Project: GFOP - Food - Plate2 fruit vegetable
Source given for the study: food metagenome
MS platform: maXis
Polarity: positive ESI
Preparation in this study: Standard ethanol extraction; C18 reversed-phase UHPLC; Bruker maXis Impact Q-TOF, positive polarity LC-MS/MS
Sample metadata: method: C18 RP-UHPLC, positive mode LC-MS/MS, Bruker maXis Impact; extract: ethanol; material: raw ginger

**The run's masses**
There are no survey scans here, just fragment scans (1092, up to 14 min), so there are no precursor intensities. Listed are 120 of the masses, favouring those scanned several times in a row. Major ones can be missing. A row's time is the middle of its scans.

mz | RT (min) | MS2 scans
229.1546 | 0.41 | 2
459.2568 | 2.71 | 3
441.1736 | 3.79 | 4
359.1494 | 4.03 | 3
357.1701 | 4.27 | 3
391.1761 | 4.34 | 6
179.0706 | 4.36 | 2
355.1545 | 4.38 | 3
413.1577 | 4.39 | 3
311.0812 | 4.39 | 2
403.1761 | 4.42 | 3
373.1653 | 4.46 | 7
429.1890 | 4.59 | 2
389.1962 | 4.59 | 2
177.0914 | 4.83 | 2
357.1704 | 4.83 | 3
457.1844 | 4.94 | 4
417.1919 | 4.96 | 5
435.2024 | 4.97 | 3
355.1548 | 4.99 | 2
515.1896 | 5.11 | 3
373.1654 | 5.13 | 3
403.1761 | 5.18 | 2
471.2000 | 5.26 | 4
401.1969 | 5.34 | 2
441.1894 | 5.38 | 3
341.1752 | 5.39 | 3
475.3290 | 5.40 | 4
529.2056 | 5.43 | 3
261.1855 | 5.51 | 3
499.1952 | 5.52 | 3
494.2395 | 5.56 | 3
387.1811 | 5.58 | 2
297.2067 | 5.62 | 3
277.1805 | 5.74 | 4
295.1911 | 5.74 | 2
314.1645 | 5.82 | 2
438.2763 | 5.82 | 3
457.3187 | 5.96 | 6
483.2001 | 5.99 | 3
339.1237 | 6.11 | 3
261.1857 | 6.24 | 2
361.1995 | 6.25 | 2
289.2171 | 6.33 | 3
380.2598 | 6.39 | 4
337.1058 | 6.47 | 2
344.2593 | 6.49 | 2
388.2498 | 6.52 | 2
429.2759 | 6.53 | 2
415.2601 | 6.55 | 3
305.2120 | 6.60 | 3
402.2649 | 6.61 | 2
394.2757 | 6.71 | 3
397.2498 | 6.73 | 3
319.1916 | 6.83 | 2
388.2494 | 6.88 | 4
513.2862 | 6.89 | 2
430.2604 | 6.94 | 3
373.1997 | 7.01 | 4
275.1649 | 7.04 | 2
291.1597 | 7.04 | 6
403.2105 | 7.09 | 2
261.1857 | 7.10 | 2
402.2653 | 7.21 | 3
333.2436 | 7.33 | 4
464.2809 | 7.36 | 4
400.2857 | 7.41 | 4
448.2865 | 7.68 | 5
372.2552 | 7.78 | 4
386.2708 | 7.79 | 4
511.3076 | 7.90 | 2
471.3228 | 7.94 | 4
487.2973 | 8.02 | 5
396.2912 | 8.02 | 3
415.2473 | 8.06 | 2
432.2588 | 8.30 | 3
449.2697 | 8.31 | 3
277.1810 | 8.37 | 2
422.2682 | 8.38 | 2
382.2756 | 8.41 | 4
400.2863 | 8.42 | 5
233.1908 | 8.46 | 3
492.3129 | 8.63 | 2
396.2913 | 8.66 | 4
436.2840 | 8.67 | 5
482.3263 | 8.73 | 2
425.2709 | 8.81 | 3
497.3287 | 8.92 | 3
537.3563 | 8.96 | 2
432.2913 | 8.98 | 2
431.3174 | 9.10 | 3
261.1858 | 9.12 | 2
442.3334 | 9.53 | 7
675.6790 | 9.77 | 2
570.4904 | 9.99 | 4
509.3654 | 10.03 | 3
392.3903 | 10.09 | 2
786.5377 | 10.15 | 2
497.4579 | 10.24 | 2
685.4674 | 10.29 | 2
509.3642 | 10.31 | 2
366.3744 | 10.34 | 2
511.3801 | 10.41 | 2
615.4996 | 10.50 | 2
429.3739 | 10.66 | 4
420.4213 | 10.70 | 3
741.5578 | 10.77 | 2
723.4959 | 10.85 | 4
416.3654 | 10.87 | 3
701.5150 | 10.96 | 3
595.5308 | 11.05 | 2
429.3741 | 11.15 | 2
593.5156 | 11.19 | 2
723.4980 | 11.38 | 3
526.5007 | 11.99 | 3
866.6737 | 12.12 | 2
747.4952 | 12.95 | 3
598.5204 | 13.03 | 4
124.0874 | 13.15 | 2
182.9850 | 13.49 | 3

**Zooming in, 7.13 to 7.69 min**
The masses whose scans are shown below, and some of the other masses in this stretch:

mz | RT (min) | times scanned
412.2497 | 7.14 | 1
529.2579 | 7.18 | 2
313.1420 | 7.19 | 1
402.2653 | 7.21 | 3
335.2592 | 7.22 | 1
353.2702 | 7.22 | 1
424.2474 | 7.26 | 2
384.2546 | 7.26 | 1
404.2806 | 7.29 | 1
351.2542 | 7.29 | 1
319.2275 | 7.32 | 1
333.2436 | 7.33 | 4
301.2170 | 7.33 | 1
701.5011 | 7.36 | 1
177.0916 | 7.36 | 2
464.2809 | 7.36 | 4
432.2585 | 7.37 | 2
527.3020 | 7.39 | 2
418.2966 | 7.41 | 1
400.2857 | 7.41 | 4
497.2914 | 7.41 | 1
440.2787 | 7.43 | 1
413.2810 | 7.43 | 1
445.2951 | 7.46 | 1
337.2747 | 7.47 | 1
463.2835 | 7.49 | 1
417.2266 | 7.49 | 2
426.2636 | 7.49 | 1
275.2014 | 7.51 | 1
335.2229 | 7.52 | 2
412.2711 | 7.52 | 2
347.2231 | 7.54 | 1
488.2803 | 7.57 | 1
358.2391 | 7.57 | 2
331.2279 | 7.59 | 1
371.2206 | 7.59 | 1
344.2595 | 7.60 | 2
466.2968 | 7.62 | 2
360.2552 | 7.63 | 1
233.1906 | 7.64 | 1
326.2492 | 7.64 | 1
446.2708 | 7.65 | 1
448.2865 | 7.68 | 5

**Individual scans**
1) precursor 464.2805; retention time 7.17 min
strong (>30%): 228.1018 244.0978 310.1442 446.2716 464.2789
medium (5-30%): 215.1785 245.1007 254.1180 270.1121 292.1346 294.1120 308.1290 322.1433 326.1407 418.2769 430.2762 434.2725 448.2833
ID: Tentative composition C29H38NO4+. Estimated probability 0.88.
Peak formulas, by exact mass: 464.2789 precursor | 446.2716 C29H36NO3+ (H2O lost) | 418.2769 C28H36NO2+ (CH2O2 lost) | 326.1407 C19H20NO4+ | 322.1433 C20H20NO3+ | 310.1442 C19H20NO3+ | 308.1290 C19H18NO3+ | 294.1120 C18H16NO3+ | 292.1346 C19H18NO2+ | 270.1121 C16H16NO3+ | 254.1180 C16H16NO2+ | 244.0978 C14H14NO3+ | 228.1018 C14H14NO2+

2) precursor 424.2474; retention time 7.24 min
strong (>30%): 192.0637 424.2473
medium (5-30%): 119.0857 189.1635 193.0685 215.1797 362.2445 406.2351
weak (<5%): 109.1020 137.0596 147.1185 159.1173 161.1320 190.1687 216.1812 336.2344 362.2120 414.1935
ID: Tentative composition C24H35NNaO4+. Estimated probability 0.64.
Peak formulas, by exact mass: 424.2473 precursor | 406.2351 C24H33NNaO3+ (H2O lost) | 215.1797 C16H23+ | 192.0637 C8H11NNaO3+ | 189.1635 C14H21+ | 161.1320 C12H17+ | 159.1173 C12H15+ | 119.0857 C9H11+

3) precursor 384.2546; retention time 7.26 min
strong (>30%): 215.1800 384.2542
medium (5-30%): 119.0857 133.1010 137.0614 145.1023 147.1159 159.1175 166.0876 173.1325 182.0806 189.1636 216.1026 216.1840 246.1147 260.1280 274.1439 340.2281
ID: Tentative composition C24H34NO3+. Estimated probability 0.84.
Peak formulas, by exact mass: 384.2542 precursor | 340.2281 C22H30NO2+ (C2H4O lost) | 274.1439 C16H20NO3+ | 260.1280 C15H18NO3+ | 216.1026 C13H14NO2+ | 215.1800 C16H23+ | 189.1636 C14H21+ | 173.1325 C13H17+ | 166.0876 C9H12NO2+ | 159.1175 C12H15+ | 145.1023 C11H13+ | 133.1010 C10H13+ | 119.0857 C9H11+

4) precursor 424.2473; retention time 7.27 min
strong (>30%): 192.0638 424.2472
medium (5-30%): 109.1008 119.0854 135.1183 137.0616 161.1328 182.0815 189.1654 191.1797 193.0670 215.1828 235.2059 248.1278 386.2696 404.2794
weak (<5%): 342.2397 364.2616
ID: Tentative composition C24H35NNaO4+. Estimated probability 0.64.
Peak formulas, by exact mass: 424.2472 precursor | 248.1278 C14H18NO3+ | 235.2059 C16H27O+ | 192.0638 C8H11NNaO3+ | 191.1797 C14H23+ | 182.0815 C9H12NO3+ | 161.1328 C12H17+ | 119.0854 C9H11+ | 109.1008 C8H13+

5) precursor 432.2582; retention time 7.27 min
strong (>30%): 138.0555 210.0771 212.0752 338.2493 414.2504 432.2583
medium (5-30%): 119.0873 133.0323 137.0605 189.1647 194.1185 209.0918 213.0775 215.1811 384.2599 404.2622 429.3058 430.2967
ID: Losses from the precursor: CO to 404.2622. Small ions: 138.0555 C7H8NO2+.

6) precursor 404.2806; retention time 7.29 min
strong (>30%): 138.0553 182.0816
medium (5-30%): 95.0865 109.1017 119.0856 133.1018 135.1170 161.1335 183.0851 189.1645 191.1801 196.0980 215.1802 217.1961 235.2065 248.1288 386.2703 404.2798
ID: C24H38NO4+; most likely C24H37NO4 as [M+H]+. No structure assigned. Estimated probability 0.89.
Peak formulas, by exact mass: 404.2798 precursor | 386.2703 C24H36NO3+ (H2O lost) | 248.1288 C14H18NO3+ | 235.2065 C16H27O+ | 217.1961 C16H25+ | 215.1802 C16H23+ | 196.0980 C10H14NO3+ | 191.1801 C14H23+ | 189.1645 C14H21+ | 182.0816 C9H12NO3+ | 161.1335 C12H17+ | 138.0553 C7H8NO2+ | 135.1170 C10H15+ | 133.1018 C10H13+ | 119.0856 C9H11+ | 109.1017 C8H13+ | 95.0865 C7H11+

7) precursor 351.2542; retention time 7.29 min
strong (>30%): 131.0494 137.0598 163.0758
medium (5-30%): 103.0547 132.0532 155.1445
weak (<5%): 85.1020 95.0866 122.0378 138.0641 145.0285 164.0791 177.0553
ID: C21H35O4+; most likely C21H34O4 as [M+H]+. No structure assigned. Estimated probability 0.99. Class: Phenols.
Chance of each structure for C21H34O4 [M+H]+: CCCCCCCCCC(=O)CC(O)CCc1ccc(O)c(OC)c1 (in silico) (16%) | other (84%)
Peak formulas, by exact mass: 163.0758 C10H11O2+ | 155.1445 C10H19O+ | 131.0494 C9H7O+ | 103.0547 C8H7+

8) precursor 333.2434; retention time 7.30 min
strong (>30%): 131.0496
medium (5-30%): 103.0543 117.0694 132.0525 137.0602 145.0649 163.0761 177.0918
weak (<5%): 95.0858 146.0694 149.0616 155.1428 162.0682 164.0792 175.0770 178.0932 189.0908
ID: Ion formula C21H33O3+; adduct and structure open. Estimated probability 1.00.
Peak formulas, by exact mass: 177.0918 C11H13O2+ | 163.0761 C10H11O2+ | 145.0649 C10H9O+ | 131.0496 C9H7O+ | 117.0694 C9H9+ | 103.0543 C8H7+

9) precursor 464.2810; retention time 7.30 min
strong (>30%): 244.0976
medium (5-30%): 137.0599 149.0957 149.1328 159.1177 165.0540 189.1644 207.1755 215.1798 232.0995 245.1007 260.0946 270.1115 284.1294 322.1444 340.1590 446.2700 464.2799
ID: Tentative composition C29H38NO4+. Estimated probability 0.79.
Peak formulas, by exact mass: 464.2799 precursor | 446.2700 C29H36NO3+ (H2O lost) | 322.1444 C20H20NO3+ | 284.1294 C17H18NO3+ | 244.0976 C14H14NO3+ | 215.1798 C16H23+ | 207.1755 C14H23O+ | 189.1644 C14H21+ | 159.1177 C12H15+ | 149.1328 C11H17+ | 149.0957 C10H13O+

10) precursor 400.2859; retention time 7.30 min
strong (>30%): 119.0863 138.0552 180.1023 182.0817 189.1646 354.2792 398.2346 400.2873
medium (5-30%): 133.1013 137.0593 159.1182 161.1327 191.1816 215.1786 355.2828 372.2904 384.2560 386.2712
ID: C25H38NO3+; most likely C25H37NO3 as [M+H]+. No structure assigned. Estimated probability 0.72.
Chance of each structure for C25H37NO3 [M+H]+: Trichobotrysin D, CC=C(C)C1C(C)=CC2CCCC(C)C2C1C(O)=C1C(=O)C(C(C)C)N(C)C1=O (18%) | CC1=CCCC2C1(C)CCC(C)C2(C)CC1=CC(=O)C(NCC(C)CO)=CC1=O (in silico) (5%) | other (77%)
Peak formulas, by exact mass: 400.2873 precursor | 386.2712 C24H36NO3+ (CH2 lost) | 384.2560 C24H34NO3+ (CH4 lost) | 372.2904 C24H38NO2+ (CO lost) | 354.2792 C24H36NO+ (CH2O2 lost) | 189.1646 C14H21+ | 182.0817 C9H12NO3+ | 180.1023 C10H14NO2+ | 161.1327 C12H17+ | 159.1182 C12H15+ | 138.0552 C7H8NO2+ | 133.1013 C10H13+ | 119.0863 C9H11+

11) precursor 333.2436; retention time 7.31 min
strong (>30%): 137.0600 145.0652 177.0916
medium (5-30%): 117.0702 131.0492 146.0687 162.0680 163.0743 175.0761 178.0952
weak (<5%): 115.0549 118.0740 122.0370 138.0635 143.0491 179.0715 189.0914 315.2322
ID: Ion formula C21H33O3+; adduct and structure open. Estimated probability 1.00.
Peak formulas, by exact mass: 177.0916 C11H13O2+ | 175.0761 C11H11O2+ | 162.0680 C10H10O2+• | 145.0652 C10H9O+ | 131.0492 C9H7O+ | 117.0702 C9H9+

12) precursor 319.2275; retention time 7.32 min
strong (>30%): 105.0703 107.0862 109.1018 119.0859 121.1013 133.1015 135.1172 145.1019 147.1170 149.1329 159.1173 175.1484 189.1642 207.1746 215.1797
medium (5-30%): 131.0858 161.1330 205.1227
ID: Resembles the [M+H-H2O]+ spectrum of Agatholal (C=C1CCC2C(C)(C=O)CCCC2(C)C1CCC(C)=CCO, m/z 287.2369); the precursor differs by +O2. That gives C20H31O3+. The link is tentative.
Peak formulas, by exact mass: 205.1227 C13H17O2+ | 189.1642 C14H21+ | 175.1484 C13H19+ | 161.1330 C12H17+ | 159.1173 C12H15+ | 149.1329 C11H17+ | 147.1170 C11H15+ | 145.1019 C11H13+ | 135.1172 C10H15+ | 133.1015 C10H13+ | 131.0858 C10H11+ | 121.1013 C9H13+ | 119.0859 C9H11+ | 109.1018 C8H13+ | 107.0862 C8H11+ | 105.0703 C8H9+

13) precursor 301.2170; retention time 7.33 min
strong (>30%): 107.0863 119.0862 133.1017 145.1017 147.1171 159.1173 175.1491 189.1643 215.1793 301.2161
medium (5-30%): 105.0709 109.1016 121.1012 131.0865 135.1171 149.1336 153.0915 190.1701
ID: Ion formula C20H29O2+; adduct and structure open. Estimated probability 1.00.
Peak formulas, by exact mass: 301.2161 precursor | 215.1793 C16H23+ (C4H6O2 lost) | 189.1643 C14H21+ | 175.1491 C13H19+ | 159.1173 C12H15+ | 153.0915 C9H13O2+ | 149.1336 C11H17+ | 147.1171 C11H15+ | 145.1017 C11H13+ | 135.1171 C10H15+ | 133.1017 C10H13+ | 131.0865 C10H11+ | 121.1012 C9H13+ | 119.0862 C9H11+ | 109.1016 C8H13+ | 107.0863 C8H11+ | 105.0709 C8H9+

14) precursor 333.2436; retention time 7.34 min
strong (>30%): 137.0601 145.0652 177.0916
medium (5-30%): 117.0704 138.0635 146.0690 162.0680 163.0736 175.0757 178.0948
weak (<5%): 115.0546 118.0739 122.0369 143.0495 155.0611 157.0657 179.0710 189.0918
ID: Ion formula C21H33O3+; adduct and structure open. Estimated probability 1.00.
Peak formulas, by exact mass: 189.0918 C12H13O2+ | 177.0916 C11H13O2+ | 175.0757 C11H11O2+ | 162.0680 C10H10O2+• | 145.0652 C10H9O+ | 143.0495 C10H7O+ | 117.0704 C9H9+

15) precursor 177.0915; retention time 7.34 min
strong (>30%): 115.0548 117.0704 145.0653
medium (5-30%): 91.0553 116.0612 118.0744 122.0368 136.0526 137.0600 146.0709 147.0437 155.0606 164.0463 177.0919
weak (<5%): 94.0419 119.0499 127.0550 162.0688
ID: Ion formula C11H13O2+; adduct and structure open. Estimated probability 1.00.
Peak formulas, by exact mass: 177.0919 precursor | 147.0437 C9H7O2+ (C2H6 lost) | 145.0653 C10H9O+ (CH4O lost) | 119.0499 C8H7O+ (C3H6O lost) | 117.0704 C9H9+ (C2H4O2 lost) | 115.0548 C9H7+ (C2H6O2 lost) | 91.0553 C7H7+ (C4H6O2 lost)

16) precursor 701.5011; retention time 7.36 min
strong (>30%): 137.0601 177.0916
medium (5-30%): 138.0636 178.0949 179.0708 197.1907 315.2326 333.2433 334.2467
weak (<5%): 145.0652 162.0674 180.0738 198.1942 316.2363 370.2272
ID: Ion formula C42H69O8+; adduct and structure open. Estimated probability 1.00.
Peak formulas, by exact mass: 333.2433 C21H33O3+ | 315.2326 C21H31O2+ | 197.1907 C13H25O+ | 179.0708 C10H11O3+ | 177.0916 C11H13O2+ | 145.0652 C10H9O+

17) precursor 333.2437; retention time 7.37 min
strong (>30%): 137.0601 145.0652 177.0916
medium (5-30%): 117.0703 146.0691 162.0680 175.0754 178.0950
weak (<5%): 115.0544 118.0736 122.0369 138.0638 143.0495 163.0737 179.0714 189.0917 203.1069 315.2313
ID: Ion formula C21H33O3+; adduct and structure open. Estimated probability 1.00.
Peak formulas, by exact mass: 177.0916 C11H13O2+ | 175.0754 C11H11O2+ | 162.0680 C10H10O2+• | 145.0652 C10H9O+ | 143.0495 C10H7O+ | 117.0703 C9H9+

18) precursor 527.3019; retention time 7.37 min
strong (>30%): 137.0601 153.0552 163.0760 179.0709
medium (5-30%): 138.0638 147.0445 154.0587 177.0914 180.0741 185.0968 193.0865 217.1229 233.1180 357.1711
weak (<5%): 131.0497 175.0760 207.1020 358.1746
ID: Ion formula C31H43O7+; adduct and structure open. Estimated probability 0.95.
Peak formulas, by exact mass: 357.1711 C21H25O5+ | 233.1180 C14H17O3+ | 217.1229 C14H17O2+ | 207.1020 C12H15O3+ | 193.0865 C11H13O3+ | 185.0968 C13H13O+ | 179.0709 C10H11O3+ | 177.0914 C11H13O2+ | 175.0760 C11H11O2+ | 163.0760 C10H11O2+ | 153.0552 C8H9O3+ | 147.0445 C9H7O2+ | 131.0497 C9H7O+

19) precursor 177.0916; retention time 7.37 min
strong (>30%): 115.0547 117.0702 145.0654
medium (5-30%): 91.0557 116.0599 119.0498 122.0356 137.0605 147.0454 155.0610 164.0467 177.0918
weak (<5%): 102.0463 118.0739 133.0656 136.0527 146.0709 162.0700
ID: Ion formula C11H13O2+; adduct and structure open. Estimated probability 1.00.
Chance of each structure for C11H12O2 [M+H]+: 4-buta-1,3-dienyl-2-methoxyphenol, C=CC=Cc1ccc(O)c(OC)c1 (11%) | other (89%)
Peak formulas, by exact mass: 177.0918 precursor | 147.0454 C9H7O2+ (C2H6 lost) | 145.0654 C10H9O+ (CH4O lost) | 119.0498 C8H7O+ (C3H6O lost) | 117.0702 C9H9+ (C2H4O2 lost) | 115.0547 C9H7+ (C2H6O2 lost)

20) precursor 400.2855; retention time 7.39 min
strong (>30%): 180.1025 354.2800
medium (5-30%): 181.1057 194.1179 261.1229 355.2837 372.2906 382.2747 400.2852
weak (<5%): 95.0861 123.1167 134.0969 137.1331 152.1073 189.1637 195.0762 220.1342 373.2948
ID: Tentative composition C25H38NO3+. Estimated probability 0.83.
Peak formulas, by exact mass: 400.2852 precursor | 382.2747 C25H36NO2+ (H2O lost) | 372.2906 C24H38NO2+ (CO lost) | 354.2800 C24H36NO+ (CH2O2 lost) | 194.1179 C11H16NO2+ | 180.1025 C10H14NO2+ | 152.1073 C9H14NO+ | 134.0969 C9H12N+

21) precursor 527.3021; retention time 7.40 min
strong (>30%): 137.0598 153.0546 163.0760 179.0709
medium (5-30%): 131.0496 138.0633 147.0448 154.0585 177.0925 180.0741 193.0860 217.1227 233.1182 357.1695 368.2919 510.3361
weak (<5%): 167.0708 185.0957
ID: Ion formula C31H43O7+; adduct and structure open. Estimated probability 0.95.
Peak formulas, by exact mass: 357.1695 C21H25O5+ | 233.1182 C14H17O3+ | 217.1227 C14H17O2+ | 193.0860 C11H13O3+ | 185.0957 C13H13O+ | 179.0709 C10H11O3+ | 167.0708 C9H11O3+ | 163.0760 C10H11O2+ | 153.0546 C8H9O3+ | 147.0448 C9H7O2+ | 131.0496 C9H7O+

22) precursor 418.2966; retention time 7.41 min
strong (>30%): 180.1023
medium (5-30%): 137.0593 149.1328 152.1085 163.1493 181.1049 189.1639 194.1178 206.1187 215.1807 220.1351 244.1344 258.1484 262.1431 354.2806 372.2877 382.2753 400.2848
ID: Ion formula C25H40NO4+; adduct and structure open. Estimated probability 1.00.
Peak formulas, by exact mass: 400.2848 C25H38NO3+ (H2O lost) | 382.2753 C25H36NO2+ (2 H2O lost) | 354.2806 C24H36NO+ (CH2O2 + H2O lost) | 258.1484 C16H20NO2+ | 244.1344 C15H18NO2+ | 215.1807 C16H23+ | 206.1187 C12H16NO2+ | 194.1178 C11H16NO2+ | 189.1639 C14H21+ | 180.1023 C10H14NO2+ | 163.1493 C12H19+ | 149.1328 C11H17+

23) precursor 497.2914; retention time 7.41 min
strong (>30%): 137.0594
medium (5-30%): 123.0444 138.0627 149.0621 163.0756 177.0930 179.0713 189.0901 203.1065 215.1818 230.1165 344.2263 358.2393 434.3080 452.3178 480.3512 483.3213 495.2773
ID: Tentative composition C30H41O6+. Estimated probability 0.88.
Peak formulas, by exact mass: 203.1065 C13H15O2+ | 179.0713 C10H11O3+ | 163.0756 C10H11O2+ | 123.0444 C7H7O2+

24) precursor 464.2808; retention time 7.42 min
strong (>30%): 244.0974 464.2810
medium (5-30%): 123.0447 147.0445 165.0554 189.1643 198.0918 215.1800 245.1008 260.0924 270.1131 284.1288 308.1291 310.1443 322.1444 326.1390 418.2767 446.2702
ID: Tentative composition C29H38NO4+. Estimated probability 0.79.
Peak formulas, by exact mass: 464.2810 precursor | 446.2702 C29H36NO3+ (H2O lost) | 418.2767 C28H36NO2+ (CH2O2 lost) | 326.1390 C19H20NO4+ | 322.1444 C20H20NO3+ | 310.1443 C19H20NO3+ | 308.1291 C19H18NO3+ | 284.1288 C17H18NO3+ | 270.1131 C16H16NO3+ | 260.0924 C14H14NO4+ | 244.0974 C14H14NO3+ | 215.1800 C16H23+ | 198.0918 C13H12NO+ | 189.1643 C14H21+ | 165.0554 C9H9O3+ | 147.0445 C9H7O2+ | 123.0447 C7H7O2+

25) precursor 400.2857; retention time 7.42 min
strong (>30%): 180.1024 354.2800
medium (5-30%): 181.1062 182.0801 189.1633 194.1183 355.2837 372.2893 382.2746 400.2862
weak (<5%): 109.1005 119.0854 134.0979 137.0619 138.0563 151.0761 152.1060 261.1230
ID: Tentative composition C25H38NO3+. Estimated probability 0.83.
Peak formulas, by exact mass: 400.2862 precursor | 382.2746 C25H36NO2+ (H2O lost) | 372.2893 C24H38NO2+ (CO lost) | 354.2800 C24H36NO+ (CH2O2 lost) | 194.1183 C11H16NO2+ | 180.1024 C10H14NO2+ | 151.0761 C9H11O2+

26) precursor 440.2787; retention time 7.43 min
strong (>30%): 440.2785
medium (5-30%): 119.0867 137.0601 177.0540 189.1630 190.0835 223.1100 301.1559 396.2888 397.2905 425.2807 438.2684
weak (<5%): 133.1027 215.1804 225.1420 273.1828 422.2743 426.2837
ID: C25H39NNaO4+; most likely C25H39NO4 as [M+Na]+. No structure assigned. This ion alone may not settle the call. Estimated probability 0.86.
Peak formulas, by exact mass: 440.2785 precursor | 396.2888 C24H39NNaO2+ (CO2 lost) | 273.1828 C16H26NaO2+ | 223.1100 C14H16NaO+ | 215.1804 C16H23+ | 190.0835 C9H13NNaO2+ | 119.0867 C9H11+

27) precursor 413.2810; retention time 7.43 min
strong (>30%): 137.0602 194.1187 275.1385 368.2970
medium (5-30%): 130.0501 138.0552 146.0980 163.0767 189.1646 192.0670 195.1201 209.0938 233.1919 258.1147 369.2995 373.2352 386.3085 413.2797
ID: Small ions: 138.0552 C7H8NO2+, 130.0501 C5H8NO3+.

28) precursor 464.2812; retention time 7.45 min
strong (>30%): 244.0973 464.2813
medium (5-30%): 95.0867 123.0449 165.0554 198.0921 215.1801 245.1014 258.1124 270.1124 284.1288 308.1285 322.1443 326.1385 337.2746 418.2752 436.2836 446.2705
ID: Tentative composition C29H38NO4+. Estimated probability 0.79.
Peak formulas, by exact mass: 464.2813 precursor | 446.2705 C29H36NO3+ (H2O lost) | 418.2752 C28H36NO2+ (CH2O2 lost) | 326.1385 C19H20NO4+ | 322.1443 C20H20NO3+ | 308.1285 C19H18NO3+ | 284.1288 C17H18NO3+ | 270.1124 C16H16NO3+ | 258.1124 C15H16NO3+ | 244.0973 C14H14NO3+ | 215.1801 C16H23+ | 198.0921 C13H12NO+ | 165.0554 C9H9O3+ | 123.0449 C7H7O2+ | 95.0867 C7H11+

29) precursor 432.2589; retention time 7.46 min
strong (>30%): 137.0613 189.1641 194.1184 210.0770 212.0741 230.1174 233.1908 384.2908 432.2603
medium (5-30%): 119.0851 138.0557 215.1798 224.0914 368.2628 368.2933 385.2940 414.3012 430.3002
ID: Small ions: 138.0557 C7H8NO2+. Tentative formulas, best first: C25H38NO3S+, score 0.14.

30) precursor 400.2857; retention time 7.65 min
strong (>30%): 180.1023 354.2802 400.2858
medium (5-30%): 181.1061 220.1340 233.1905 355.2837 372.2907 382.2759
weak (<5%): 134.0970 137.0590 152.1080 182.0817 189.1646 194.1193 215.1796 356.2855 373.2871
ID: Tentative composition C25H38NO3+. Estimated probability 0.83.
Peak formulas, by exact mass: 400.2858 precursor | 382.2759 C25H36NO2+ (H2O lost) | 372.2907 C24H38NO2+ (CO lost) | 354.2802 C24H36NO+ (CH2O2 lost) | 233.1905 C16H25O+ | 220.1340 C13H18NO2+ | 180.1023 C10H14NO2+ | 134.0970 C9H12N+

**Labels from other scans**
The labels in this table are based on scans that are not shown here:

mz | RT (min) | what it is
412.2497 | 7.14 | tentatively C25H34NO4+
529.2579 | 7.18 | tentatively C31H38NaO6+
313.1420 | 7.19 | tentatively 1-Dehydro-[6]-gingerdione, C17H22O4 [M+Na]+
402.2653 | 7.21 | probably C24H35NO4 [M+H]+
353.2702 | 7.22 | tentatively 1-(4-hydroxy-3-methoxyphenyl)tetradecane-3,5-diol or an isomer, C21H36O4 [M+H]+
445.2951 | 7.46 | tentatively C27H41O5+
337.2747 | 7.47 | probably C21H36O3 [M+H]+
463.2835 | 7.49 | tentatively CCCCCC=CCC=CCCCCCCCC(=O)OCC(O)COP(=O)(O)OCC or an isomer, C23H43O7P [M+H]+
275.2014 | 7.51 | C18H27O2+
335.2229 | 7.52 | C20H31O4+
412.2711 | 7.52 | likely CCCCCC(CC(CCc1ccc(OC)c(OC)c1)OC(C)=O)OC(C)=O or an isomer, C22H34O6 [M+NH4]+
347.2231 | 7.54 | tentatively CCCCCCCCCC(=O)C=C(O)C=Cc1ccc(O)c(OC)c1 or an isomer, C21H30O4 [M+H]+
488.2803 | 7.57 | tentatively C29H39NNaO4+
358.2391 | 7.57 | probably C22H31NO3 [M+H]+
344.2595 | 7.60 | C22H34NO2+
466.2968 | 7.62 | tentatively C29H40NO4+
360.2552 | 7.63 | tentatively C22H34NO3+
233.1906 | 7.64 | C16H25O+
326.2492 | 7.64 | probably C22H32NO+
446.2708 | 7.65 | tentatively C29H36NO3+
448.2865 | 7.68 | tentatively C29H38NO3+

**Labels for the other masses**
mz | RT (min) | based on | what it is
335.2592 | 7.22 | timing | probably [M+H-H2O]+ of the molecule that gives 353.2702 (C21H36O4)
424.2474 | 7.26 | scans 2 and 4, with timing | probably [M+Na]+ of the molecule that gives 402.2653 (C24H35NO4)
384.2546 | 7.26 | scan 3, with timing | probably [M+H-H2O]+ of the molecule that gives 402.2653 (C24H35NO4)
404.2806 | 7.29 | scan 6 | probably C24H37NO4 [M+H]+
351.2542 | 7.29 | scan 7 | probably C21H34O4 [M+H]+
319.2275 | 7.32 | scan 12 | C20H31O3+
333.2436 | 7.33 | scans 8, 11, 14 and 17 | C21H33O3+
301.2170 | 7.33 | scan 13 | C20H29O2+
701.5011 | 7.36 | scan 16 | C42H69O8+
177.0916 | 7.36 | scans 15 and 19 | C11H13O2+
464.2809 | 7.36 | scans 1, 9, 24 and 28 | tentatively C29H38NO4+
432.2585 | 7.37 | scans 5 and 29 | no label
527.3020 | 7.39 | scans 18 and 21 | C31H43O7+
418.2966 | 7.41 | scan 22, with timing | probably [M+H]+ of the molecule that gives 440.2787 (C25H39NO4)
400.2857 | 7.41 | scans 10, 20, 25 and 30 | probably C25H37NO3 [M+H]+
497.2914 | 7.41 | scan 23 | tentatively C30H41O6+
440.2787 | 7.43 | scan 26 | probably C25H39NO4 [M+Na]+
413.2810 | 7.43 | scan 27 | no label
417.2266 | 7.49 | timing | probably [M+Na]+ of the molecule that gives 412.2711 (likely CCCCCC(CC(CCc1ccc(OC)c(OC)c1)OC(C)=O)OC(C)=O or an isomer)
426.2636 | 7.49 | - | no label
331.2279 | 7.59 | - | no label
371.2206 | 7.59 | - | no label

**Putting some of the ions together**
- At 7.21 min, 3 masses probably come from one molecule, C24H35NO4: 402.2653 [M+H]+, 424.2474 [M+Na]+ and 384.2546 [M+H-H2O]+.
- At 7.22 min, 2 masses probably come from one molecule, tentatively 1-(4-hydroxy-3-methoxyphenyl)tetradecane-3,5-diol or an isomer (C21H36O4): 353.2702 [M+H]+ and 335.2592 [M+H-H2O]+.
- At 7.43 min, 2 masses probably come from one molecule, C25H39NO4: 440.2787 [M+Na]+ and 418.2966 [M+H]+.
- At 7.52 min, 2 masses probably come from one molecule, likely CCCCCC(CC(CCc1ccc(OC)c(OC)c1)OC(C)=O)OC(C)=O or an isomer (C22H34O6): 412.2711 [M+NH4]+ and 417.2266 [M+Na]+.